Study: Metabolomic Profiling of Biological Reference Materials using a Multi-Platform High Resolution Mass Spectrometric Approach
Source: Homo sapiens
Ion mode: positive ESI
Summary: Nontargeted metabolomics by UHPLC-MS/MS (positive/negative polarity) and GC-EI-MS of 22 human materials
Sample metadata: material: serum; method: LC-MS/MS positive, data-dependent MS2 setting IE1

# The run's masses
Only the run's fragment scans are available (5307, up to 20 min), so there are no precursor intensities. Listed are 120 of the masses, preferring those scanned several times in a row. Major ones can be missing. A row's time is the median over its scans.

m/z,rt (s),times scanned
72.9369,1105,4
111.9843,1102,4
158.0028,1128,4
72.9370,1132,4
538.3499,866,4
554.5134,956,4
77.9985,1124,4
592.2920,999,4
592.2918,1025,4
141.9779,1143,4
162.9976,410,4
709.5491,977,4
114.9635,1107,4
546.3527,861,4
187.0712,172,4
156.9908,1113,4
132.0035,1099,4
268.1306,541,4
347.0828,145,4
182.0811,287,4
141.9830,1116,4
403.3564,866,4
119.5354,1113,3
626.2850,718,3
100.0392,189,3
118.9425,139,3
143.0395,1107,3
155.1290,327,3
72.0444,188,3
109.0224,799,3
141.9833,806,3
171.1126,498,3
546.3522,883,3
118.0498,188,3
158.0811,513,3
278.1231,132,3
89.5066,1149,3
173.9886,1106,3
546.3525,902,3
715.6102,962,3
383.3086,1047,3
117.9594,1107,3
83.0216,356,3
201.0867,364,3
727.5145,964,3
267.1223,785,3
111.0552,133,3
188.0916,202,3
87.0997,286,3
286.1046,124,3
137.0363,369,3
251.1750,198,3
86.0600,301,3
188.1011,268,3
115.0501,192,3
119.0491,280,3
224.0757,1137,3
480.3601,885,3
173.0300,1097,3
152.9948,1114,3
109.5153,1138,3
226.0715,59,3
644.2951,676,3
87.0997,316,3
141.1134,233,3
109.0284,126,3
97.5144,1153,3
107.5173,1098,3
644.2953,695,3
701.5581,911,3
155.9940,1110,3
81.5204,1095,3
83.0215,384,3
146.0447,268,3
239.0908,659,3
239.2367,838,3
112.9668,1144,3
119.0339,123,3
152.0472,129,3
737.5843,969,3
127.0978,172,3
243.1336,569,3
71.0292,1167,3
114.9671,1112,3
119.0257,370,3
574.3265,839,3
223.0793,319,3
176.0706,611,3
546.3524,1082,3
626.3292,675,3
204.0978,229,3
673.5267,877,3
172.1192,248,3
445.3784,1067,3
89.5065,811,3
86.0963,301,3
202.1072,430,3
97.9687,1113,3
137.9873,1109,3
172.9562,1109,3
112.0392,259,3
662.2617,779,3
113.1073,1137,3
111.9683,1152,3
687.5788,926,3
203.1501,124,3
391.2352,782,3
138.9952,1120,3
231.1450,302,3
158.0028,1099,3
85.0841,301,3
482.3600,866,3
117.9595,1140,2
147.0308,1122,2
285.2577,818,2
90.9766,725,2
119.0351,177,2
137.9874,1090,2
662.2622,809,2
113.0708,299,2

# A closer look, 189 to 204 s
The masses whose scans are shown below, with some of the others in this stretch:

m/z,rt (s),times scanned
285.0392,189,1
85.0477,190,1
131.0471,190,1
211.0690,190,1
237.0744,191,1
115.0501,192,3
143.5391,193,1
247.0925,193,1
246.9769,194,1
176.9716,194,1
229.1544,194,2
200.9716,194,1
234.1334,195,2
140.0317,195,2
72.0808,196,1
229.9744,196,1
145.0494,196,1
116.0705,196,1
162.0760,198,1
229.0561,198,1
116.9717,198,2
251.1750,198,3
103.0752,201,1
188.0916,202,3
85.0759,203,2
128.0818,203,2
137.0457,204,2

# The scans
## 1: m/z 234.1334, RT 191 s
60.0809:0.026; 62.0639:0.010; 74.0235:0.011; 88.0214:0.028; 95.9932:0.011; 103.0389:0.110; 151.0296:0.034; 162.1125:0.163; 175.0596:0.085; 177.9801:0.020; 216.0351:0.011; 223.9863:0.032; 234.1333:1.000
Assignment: C10H20NO5+; most likely C10H19NO5 as [M+H]+. No structure assigned. Estimated probability 0.77.
Peak formulas, by exact mass: 60.0809 C3H10N+ (C7H10O5 lost); 74.0235 C2H4NO2+ (C8H16O3 lost); 103.0389 C4H7O3+ (C6H13NO2 lost); 162.1125 C7H16NO3+ (C3H4O2 lost); 175.0596 C7H11O5+ (C3H9N lost); 234.1333 precursor
Candidates for C10H19NO5 [M+H]+, with the chance of each: 16% CC(O)C(=O)OC(CC(=O)[O-])C[N+](C)(C)C (in silico); 6% Hydroxypropionylcarnitine, C[N+](C)(C)CC(CC(=O)[O-])OC(=O)CCO; 78% none of these

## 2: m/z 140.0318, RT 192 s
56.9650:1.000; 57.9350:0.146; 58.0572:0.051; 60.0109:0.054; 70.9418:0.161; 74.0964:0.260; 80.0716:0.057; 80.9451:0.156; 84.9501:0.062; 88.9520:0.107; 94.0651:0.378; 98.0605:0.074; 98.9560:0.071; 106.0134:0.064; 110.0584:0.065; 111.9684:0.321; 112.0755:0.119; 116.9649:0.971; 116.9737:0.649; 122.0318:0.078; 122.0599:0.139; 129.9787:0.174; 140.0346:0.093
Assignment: Tentative composition C4H7NNaO3+. Another ion of the same compound would help confirm this. Much of the strong signal is not assigned to this ion.

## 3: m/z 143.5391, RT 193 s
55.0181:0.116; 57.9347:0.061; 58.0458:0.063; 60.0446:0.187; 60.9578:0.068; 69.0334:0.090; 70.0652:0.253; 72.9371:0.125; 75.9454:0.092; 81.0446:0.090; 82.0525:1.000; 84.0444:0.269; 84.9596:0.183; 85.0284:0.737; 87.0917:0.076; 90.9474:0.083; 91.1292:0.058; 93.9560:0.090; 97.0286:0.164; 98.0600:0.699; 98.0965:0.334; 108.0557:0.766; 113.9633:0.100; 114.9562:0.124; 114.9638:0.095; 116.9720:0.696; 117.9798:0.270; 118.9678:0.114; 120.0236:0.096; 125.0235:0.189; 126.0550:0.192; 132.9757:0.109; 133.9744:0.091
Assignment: No formula scored well. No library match.

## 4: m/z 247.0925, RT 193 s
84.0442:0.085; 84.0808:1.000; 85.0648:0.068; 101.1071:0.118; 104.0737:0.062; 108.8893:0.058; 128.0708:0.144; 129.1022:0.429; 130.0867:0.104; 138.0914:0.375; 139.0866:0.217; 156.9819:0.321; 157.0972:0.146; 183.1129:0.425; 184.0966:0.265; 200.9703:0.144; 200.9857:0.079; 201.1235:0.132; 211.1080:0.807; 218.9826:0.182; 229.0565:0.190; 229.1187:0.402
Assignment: Tentative composition C9H15N2O6+. This scan alone may not settle the call.

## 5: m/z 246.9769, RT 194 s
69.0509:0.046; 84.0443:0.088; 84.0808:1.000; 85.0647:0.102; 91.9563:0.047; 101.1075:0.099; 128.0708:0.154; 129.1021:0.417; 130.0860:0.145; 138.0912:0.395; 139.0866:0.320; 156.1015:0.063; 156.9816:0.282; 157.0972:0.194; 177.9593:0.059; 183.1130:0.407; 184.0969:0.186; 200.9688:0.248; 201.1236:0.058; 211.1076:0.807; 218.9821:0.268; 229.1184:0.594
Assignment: Mass differences fit CO to 218.9821. No formula scored well. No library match.

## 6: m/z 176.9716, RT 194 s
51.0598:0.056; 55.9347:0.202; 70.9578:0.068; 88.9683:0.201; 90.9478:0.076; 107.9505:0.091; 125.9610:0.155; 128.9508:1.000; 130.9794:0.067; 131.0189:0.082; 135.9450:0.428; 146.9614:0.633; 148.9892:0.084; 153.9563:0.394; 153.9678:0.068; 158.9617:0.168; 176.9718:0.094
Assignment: Reads as inorganic or metal-containing ion. Estimated probability 0.80.

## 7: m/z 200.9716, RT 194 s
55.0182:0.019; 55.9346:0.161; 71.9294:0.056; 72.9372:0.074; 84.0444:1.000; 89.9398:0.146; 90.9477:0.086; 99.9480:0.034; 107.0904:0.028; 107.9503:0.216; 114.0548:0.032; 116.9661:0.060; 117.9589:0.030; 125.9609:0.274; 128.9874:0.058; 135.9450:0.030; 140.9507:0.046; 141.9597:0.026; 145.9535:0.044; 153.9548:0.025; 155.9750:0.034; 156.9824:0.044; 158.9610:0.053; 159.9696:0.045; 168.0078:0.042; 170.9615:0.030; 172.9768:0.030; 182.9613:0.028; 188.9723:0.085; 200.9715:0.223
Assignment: Reads as inorganic or metal-containing ion. Estimated probability 0.80.

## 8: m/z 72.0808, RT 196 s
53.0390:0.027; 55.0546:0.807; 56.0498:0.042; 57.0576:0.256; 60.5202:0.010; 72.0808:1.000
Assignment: The ion is C4H10N+. Estimated probability 1.00.
Peak formulas, by exact mass: 55.0546 C4H7+ (NH3 lost); 56.0498 C3H6N+ (CH4 lost); 72.0808 precursor

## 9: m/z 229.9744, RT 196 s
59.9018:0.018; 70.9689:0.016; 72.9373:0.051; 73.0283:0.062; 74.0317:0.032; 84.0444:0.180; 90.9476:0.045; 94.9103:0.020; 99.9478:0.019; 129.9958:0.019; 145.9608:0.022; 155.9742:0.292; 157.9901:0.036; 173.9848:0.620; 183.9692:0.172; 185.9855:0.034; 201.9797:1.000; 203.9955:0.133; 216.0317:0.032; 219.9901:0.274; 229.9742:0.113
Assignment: Reads as inorganic or metal-containing ion. Estimated probability 0.80.

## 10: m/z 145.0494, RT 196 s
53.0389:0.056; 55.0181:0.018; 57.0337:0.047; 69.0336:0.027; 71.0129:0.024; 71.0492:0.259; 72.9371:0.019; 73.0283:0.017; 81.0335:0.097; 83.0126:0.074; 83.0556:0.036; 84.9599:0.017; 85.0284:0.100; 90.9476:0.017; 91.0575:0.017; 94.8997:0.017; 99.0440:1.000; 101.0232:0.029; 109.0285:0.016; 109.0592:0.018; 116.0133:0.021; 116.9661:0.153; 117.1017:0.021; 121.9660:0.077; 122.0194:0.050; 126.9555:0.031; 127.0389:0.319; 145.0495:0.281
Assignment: The ion is C6H9O4+. Estimated probability 1.00.
Peak formulas, by exact mass: 53.0389 C4H5+ (C2H4O4 lost); 57.0337 C3H5O+ (C3H4O3 lost); 71.0492 C4H7O+ (C2H2O3 lost); 81.0335 C5H5O+ (CH2O2 + H2O lost); 83.0126 C4H3O2+ (C2H6O2 lost); 85.0284 C4H5O2+ (C2H4O2 lost); 99.0440 C5H7O2+ (CH2O2 lost); 127.0389 C6H7O3+ (H2O lost); 145.0495 precursor

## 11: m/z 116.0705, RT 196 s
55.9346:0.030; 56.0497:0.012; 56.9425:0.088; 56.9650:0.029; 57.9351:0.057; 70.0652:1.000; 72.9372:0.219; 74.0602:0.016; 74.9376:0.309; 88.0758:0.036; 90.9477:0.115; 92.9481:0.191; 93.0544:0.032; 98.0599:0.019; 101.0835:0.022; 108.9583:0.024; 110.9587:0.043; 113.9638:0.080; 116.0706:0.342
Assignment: The ion is C5H10NO2+. Estimated probability 1.00. Class: Carboxylic acids and derivatives.
Peak formulas, by exact mass: 70.0652 C4H8N+ (CH2O2 lost); 116.0706 precursor
Candidates for C5H9NO2 [M+H]+, with the chance of each: 41% Proline, O=C(O)C1CCCN1; 59% none of these

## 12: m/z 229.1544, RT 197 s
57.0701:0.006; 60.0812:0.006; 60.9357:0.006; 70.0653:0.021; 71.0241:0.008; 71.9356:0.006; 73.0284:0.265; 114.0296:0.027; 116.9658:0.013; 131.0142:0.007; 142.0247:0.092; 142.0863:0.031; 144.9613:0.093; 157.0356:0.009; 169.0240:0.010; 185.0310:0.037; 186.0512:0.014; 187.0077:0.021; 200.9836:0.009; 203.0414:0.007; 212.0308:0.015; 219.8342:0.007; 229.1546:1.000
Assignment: Tentative composition C11H21N2O3+. Estimated probability 0.59.
Peak formulas, by exact mass: 70.0653 C4H8N+ (C7H13NO3 lost); 73.0284 C3H5O2+ (C8H16N2O lost); 142.0863 C7H12NO2+ (C4H9NO lost); 229.1546 precursor

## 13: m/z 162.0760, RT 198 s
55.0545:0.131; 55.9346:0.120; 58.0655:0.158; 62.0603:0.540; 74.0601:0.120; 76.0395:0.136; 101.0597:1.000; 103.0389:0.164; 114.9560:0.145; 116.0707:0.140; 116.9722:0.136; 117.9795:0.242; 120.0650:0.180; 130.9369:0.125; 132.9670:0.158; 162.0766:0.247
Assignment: C6H12NO4+; most likely C6H11NO4 as [M+H]+. No structure assigned. Estimated probability 0.90.
Peak formulas, by exact mass: 55.0545 C4H7+ (C2H5NO4 lost); 58.0655 C3H8N+ (C3H4O4 lost); 62.0603 C2H8NO+ (C4H4O3 lost); 74.0601 C3H8NO+ (C3H4O3 lost); 76.0395 C2H6NO2+ (C4H6O2 lost); 101.0597 C5H9O2+ (CH3NO2 lost); 103.0389 C4H7O3+ (C2H5NO lost); 116.0707 C5H10NO2+ (CH2O2 lost); 120.0650 C4H10NO3+ (C2H2O lost); 162.0766 precursor

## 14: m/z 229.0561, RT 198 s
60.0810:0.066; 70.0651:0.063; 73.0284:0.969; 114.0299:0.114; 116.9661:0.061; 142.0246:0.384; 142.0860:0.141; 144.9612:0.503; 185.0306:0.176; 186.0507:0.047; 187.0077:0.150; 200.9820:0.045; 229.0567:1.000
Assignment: No formula scored well. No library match.

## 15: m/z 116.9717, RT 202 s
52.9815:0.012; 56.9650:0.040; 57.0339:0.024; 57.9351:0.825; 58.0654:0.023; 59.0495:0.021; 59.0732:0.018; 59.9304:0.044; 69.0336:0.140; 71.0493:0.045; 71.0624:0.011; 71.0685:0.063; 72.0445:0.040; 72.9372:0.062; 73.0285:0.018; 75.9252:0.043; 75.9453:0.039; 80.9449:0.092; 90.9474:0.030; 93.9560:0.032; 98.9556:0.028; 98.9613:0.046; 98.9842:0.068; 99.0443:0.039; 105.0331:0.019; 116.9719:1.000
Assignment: Reads as inorganic or metal-containing ion. Estimated probability 0.80.

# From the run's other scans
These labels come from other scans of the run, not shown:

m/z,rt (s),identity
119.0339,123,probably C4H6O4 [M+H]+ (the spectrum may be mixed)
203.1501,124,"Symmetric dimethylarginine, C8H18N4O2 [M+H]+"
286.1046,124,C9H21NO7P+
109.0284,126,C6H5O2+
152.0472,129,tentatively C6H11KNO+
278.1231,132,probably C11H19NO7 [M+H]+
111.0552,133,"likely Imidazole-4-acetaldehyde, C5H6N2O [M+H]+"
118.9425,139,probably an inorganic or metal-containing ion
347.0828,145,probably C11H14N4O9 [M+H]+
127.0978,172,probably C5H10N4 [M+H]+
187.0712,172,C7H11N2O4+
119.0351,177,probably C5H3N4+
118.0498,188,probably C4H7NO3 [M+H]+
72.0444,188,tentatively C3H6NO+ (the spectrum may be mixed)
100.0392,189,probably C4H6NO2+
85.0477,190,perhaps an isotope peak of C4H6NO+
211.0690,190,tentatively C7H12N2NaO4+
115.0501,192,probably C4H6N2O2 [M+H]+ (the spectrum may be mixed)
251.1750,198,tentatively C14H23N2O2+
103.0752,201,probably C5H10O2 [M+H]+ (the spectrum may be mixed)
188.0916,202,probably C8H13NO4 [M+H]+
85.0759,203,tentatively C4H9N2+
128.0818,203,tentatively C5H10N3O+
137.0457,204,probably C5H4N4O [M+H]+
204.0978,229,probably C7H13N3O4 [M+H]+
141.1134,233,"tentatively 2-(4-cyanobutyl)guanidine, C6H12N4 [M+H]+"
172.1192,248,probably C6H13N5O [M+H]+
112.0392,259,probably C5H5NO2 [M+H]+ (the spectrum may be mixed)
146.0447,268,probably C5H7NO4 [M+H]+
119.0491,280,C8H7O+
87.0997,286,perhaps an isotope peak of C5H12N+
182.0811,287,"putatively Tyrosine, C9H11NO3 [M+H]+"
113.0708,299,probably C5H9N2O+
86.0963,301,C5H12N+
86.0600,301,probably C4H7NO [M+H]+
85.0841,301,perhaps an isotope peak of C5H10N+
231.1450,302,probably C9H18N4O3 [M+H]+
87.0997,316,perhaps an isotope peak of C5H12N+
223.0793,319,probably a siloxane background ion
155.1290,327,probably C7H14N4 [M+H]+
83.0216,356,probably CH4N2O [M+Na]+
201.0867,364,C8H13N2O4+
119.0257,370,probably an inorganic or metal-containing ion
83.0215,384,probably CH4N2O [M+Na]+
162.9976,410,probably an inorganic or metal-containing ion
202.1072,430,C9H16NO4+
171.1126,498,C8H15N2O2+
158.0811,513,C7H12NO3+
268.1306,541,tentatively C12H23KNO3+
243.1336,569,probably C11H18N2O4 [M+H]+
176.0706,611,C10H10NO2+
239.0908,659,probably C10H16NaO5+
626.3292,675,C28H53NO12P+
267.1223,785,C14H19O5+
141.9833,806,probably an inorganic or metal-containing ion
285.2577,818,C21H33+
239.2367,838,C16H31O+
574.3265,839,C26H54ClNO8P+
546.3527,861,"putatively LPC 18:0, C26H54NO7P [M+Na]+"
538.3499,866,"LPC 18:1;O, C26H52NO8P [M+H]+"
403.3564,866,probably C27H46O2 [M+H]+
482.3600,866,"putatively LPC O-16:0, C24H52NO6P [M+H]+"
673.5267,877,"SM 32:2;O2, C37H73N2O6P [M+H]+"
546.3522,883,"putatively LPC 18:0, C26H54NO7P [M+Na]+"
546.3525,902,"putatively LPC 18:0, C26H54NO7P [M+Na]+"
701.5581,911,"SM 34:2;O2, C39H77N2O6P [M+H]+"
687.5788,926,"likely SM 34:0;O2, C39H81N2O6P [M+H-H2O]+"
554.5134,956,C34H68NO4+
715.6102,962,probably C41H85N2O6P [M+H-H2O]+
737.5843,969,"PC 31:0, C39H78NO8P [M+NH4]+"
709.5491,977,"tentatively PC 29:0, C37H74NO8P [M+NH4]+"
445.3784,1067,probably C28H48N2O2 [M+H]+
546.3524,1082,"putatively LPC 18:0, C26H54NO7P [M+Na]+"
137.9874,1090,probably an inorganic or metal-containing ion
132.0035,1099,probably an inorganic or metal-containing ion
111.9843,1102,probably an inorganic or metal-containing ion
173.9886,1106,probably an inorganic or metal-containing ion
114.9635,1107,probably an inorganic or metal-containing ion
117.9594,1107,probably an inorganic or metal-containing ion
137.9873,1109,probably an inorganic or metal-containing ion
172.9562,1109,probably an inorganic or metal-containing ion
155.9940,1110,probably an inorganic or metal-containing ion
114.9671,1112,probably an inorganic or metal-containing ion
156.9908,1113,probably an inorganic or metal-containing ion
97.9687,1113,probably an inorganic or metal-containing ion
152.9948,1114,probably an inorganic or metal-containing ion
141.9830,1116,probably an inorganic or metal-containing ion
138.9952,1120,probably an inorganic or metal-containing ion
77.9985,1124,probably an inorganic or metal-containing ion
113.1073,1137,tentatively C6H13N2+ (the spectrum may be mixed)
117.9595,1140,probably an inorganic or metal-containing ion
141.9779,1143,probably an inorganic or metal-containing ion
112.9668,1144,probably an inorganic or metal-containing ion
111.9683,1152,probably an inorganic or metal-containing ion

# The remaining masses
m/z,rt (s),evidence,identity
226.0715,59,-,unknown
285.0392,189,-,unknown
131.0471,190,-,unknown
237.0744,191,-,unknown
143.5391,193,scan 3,unknown
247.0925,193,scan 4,tentatively C9H15N2O6+
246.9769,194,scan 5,unknown
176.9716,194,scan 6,probably an inorganic or metal-containing ion
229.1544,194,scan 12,tentatively C11H21N2O3+
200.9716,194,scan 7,probably an inorganic or metal-containing ion
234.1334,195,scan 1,probably C10H19NO5 [M+H]+
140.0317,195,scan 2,tentatively C4H7NNaO3+ (the spectrum may be mixed)
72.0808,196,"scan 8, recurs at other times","C4H10N+ (perhaps background, or a peak's tail)"
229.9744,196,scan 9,probably an inorganic or metal-containing ion
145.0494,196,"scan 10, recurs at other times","C6H9O4+ (perhaps background, or a peak's tail)"
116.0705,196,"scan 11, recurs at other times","C5H10NO2+ (perhaps background, or a peak's tail)"
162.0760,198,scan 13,probably C6H11NO4 [M+H]+
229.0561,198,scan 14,unknown
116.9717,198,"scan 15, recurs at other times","probably an inorganic or metal-containing ion (perhaps background, or a peak's tail)"
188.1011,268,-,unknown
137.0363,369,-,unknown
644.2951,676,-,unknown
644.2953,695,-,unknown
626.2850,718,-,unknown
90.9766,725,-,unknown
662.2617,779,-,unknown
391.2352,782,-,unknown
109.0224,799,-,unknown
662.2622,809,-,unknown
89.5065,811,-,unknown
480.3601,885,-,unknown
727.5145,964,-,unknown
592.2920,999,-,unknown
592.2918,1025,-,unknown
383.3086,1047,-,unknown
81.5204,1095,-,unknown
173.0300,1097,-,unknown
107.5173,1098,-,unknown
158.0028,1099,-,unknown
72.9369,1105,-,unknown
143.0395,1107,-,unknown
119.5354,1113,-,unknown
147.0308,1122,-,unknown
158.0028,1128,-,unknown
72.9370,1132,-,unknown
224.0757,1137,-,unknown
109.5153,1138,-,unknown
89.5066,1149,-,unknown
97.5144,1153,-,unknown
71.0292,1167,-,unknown